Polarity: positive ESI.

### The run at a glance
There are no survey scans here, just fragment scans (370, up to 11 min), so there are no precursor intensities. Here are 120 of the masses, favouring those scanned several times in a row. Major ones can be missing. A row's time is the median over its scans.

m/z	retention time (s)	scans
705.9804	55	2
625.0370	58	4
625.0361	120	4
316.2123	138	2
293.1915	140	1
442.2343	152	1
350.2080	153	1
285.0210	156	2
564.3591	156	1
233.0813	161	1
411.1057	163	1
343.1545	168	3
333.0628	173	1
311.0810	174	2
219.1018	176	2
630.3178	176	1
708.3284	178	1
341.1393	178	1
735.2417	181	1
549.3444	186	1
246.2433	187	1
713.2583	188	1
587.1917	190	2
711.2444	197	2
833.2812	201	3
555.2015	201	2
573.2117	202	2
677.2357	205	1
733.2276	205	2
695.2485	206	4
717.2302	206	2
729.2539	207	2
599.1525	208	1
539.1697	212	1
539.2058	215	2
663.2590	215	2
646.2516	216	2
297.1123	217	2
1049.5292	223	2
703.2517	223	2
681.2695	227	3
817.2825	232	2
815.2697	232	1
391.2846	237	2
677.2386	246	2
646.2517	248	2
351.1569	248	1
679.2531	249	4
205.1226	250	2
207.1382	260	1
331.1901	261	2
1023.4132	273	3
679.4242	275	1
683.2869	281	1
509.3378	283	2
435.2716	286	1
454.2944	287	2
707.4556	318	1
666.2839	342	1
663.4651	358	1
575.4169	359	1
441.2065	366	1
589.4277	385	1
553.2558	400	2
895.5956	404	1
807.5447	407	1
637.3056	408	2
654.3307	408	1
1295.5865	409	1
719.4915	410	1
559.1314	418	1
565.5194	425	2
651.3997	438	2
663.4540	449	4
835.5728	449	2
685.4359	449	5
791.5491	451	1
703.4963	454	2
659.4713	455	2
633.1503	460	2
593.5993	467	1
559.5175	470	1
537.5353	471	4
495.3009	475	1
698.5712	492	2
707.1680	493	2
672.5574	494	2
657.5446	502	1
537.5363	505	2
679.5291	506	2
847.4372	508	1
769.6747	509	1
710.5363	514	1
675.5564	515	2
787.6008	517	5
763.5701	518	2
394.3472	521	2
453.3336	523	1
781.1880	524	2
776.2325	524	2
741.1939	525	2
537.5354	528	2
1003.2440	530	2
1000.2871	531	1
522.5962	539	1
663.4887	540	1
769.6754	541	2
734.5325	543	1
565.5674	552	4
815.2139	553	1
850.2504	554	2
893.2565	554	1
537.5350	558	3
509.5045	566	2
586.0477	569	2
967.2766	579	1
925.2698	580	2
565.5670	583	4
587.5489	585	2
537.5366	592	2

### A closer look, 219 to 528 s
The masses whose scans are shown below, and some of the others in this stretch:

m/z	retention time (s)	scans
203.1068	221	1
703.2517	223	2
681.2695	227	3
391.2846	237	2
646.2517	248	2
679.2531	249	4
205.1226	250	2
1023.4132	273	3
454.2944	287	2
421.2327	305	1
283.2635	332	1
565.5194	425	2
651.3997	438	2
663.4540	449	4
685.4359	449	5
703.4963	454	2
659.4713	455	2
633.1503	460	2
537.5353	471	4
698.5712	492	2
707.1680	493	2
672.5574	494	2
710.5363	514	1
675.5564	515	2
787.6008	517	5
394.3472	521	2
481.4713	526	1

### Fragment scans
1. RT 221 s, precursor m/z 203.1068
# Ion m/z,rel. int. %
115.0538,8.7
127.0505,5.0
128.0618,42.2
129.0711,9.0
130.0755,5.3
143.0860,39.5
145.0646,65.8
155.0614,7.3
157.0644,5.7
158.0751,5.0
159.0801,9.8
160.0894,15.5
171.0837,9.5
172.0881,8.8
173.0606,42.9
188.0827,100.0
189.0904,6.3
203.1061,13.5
Ion formula C13H15O2+; adduct and structure open. Confidence 1.00. Class: Naphthalenes.
Assigned peaks: 115.0538 C9H7+; 128.0618 C10H8+•; 143.0860 C11H11+; 145.0646 C10H9O+; 157.0644 C11H9O+; 159.0801 C11H11O+; 160.0894 C11H12O+•; 173.0606 C11H9O2+; 188.0827 C12H12O2+•; 189.0904 C12H13O2+; 203.1061 C13H15O2+ (precursor)

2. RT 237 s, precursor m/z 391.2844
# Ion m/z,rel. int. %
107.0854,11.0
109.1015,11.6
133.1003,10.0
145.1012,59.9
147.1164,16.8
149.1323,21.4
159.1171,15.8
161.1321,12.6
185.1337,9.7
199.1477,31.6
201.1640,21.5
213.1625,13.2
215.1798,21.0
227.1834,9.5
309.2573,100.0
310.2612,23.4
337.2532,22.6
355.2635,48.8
[M+H]+, C24H38O4, CC12CCC(O)CC1CCC1C2CC(=O)C2(C)C(C(C)CCC(=O)O)CCC12, 12-Ketolithocholic acid [level 2]. (Lipids and lipid-like molecules / Steroids and steroid derivatives).
Assigned peaks: 107.0854 C8H11+; 109.1015 C8H13+; 145.1012 C11H13+; 147.1164 C11H15+; 149.1323 C11H17+; 159.1171 C12H15+; 161.1321 C12H17+; 185.1337 C14H17+; 199.1477 C15H19+; 201.1640 C15H21+; 215.1798 C16H23+; 309.2573 C23H33+; 337.2532 C24H33O+; 355.2635 C24H35O2+

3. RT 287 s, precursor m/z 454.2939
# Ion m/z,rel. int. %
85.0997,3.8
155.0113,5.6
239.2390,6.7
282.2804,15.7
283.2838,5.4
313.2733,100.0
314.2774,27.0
lysophosphatidylethanolamine; LPE 16:0; C21H44NO7P; [M+H]+. Branching and the place of the chain on the backbone are not determined.
Assigned peaks: 155.0113 C3H8O5P+; 282.2804 C18H36NO+; 313.2733 C19H37O3+

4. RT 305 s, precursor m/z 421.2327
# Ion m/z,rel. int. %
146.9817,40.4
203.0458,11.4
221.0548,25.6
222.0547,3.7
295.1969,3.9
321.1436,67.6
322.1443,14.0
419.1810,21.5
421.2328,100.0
Likely formula C18H39O7P ([M+Na]+, ion C18H39NaO7P+). Confidence 0.97. Class: Organic phosphoric acids and derivatives.
Assigned peaks: 146.9817 C2H5NaO4P+; 221.0548 C6H15NaO5P+; 321.1436 C12H27NaO6P+; 421.2328 C18H39NaO7P+ (precursor)
Ranked candidates for C18H39O7P [M+Na]+: Tri(butoxyethyl)phosphate, CCCCOCCOP(=O)(OCCOCCCC)OCCOCCCC (17%); none of these (83%)

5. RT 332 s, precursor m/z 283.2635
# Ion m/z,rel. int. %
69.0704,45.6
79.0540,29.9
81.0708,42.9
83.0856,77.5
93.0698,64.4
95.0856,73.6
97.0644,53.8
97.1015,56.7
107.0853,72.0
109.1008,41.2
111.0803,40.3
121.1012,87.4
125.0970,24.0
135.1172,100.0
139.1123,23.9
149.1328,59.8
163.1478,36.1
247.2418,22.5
Ion formula C18H35O2+; adduct and structure open. Confidence 1.00. Class: Fatty Acyls.
Assigned peaks: 69.0704 C5H9+; 79.0540 C6H7+; 81.0708 C6H9+; 83.0856 C6H11+; 93.0698 C7H9+; 95.0856 C7H11+; 97.0644 C6H9O+; 97.1015 C7H13+; 107.0853 C8H11+; 109.1008 C8H13+; 111.0803 C7H11O+; 121.1012 C9H13+; 125.0970 C8H13O+; 135.1172 C10H15+; 139.1123 C9H15O+; 149.1328 C11H17+; 247.2418 C18H31+

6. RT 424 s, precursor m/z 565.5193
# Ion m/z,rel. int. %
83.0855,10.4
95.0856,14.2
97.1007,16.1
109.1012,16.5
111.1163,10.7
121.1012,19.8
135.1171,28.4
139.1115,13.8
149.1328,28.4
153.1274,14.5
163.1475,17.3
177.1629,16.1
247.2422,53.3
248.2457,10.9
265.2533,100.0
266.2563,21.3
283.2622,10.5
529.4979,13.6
Ion formula C36H69O4+; adduct and structure open. Confidence 1.00. Class: Fatty Acyls.
Assigned peaks: 83.0855 C6H11+; 95.0856 C7H11+; 97.1007 C7H13+; 109.1012 C8H13+; 111.1163 C8H15+; 121.1012 C9H13+; 135.1171 C10H15+; 139.1115 C9H15O+; 149.1328 C11H17+; 153.1274 C10H17O+; 163.1475 C12H19+; 247.2422 C18H31+; 265.2533 C18H33O+; 529.4979 C36H65O2+

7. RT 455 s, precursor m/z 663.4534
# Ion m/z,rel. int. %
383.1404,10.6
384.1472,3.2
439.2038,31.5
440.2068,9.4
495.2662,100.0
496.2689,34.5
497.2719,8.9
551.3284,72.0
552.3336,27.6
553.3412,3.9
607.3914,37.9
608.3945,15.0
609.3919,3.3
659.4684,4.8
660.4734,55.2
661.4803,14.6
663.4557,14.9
Ion formula C42H64O4P+; adduct and structure open. Confidence 0.93. Class: Organic phosphoric acids and derivatives.
Assigned peaks: 383.1404 C22H24O4P+; 439.2038 C26H32O4P+; 495.2662 C30H40O4P+; 551.3284 C34H48O4P+; 607.3914 C38H56O4P+; 663.4557 C42H64O4P+ (precursor)

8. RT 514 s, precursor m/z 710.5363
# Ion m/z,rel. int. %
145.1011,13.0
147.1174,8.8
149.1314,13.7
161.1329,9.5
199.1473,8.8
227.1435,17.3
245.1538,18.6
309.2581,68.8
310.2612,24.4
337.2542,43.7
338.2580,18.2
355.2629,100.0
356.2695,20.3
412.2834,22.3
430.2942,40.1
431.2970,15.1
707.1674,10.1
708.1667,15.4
Likely formula C44H71NO6 ([M+H]+, ion C44H72NO6+). Confidence 0.96. Class: Steroids and steroid derivatives.
Assigned peaks: 145.1011 C11H13+; 147.1174 C11H15+; 161.1329 C12H17+; 227.1435 C16H19O+; 245.1538 C16H21O2+; 309.2581 C23H33+; 337.2542 C24H33O+; 355.2629 C24H35O2+; 412.2834 C23H40O6+•; 430.2942 C26H40NO4+
Ranked candidates for C44H71NO6 [M+H]+: CCCCCC=CCC=CCCCCCCCC(=O)OC1CCC2(C)C(CCC3C2CC(=O)C2(C)C(C(C)CCC(=O)NCC(=O)O)CCC32)C1 (in silico) (21%); none of these (79%)

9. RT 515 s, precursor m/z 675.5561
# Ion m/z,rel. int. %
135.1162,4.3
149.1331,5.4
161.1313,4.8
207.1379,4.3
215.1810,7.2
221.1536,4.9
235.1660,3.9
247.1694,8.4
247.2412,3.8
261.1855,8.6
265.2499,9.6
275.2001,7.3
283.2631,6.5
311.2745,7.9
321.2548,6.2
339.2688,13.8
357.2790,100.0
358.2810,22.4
Ion formula C42H75O6+; adduct and structure open. Confidence 0.90. Class: Steroids and steroid derivatives.
Assigned peaks: 135.1162 C10H15+; 149.1331 C11H17+; 207.1379 C13H19O2+; 221.1536 C14H21O2+; 247.1694 C16H23O2+; 261.1855 C17H25O2+; 275.2001 C18H27O2+; 283.2631 C18H35O2+; 311.2745 C23H35+; 339.2688 C24H35O+; 357.2790 C24H37O2+

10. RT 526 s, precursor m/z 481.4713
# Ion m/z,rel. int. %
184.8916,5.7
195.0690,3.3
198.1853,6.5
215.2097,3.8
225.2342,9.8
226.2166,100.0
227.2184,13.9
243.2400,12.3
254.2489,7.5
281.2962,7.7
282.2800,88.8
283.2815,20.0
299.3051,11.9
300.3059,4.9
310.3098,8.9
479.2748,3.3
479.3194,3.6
Likely formula C30H60N2O2 ([M+H]+, ion C30H61N2O2+). Confidence 0.97.
Assigned peaks: 198.1853 C12H24NO+; 226.2166 C14H28NO+; 254.2489 C16H32NO+; 281.2962 C18H37N2+; 282.2800 C18H36NO+; 299.3051 C18H39N2O+; 310.3098 C20H40NO+
Ranked candidates for C30H60N2O2 [M+H]+: CCCCCCCCCCCCCCCC(=O)NCCNC(=O)CCCCCCCCCCC (in silico) (18%); none of these (82%)

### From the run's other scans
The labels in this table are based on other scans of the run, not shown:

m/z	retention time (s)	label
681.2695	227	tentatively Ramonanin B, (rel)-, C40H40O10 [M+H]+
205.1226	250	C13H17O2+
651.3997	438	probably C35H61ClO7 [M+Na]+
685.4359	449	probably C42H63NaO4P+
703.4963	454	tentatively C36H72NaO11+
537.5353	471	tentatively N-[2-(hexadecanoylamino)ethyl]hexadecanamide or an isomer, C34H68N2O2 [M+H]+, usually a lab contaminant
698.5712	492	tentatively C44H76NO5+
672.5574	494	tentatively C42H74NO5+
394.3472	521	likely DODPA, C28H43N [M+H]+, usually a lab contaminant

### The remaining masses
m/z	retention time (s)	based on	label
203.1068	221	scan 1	C13H15O2+
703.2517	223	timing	probably [M+Na]+ of the molecule that gives 681.2695 (tentatively Ramonanin B, (rel)-)
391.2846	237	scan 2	putatively 12-Ketolithocholic acid, C24H38O4 [M+H]+
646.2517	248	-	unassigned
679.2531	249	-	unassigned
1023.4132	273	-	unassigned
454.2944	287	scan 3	LPE 16:0, C21H44NO7P [M+H]+
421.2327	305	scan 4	probably C18H39O7P [M+Na]+
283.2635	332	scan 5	C18H35O2+
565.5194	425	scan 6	C36H69O4+
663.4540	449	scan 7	C42H64O4P+
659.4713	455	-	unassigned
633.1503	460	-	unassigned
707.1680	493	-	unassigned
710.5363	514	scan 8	probably C44H71NO6 [M+H]+
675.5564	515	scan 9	C42H75O6+
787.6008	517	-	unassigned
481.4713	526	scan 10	probably C30H60N2O2 [M+H]+

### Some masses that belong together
- At 227 s, 2 masses probably come from one molecule, tentatively Ramonanin B, (rel)- (C40H40O10): 681.2695 [M+H]+ and 703.2517 [M+Na]+.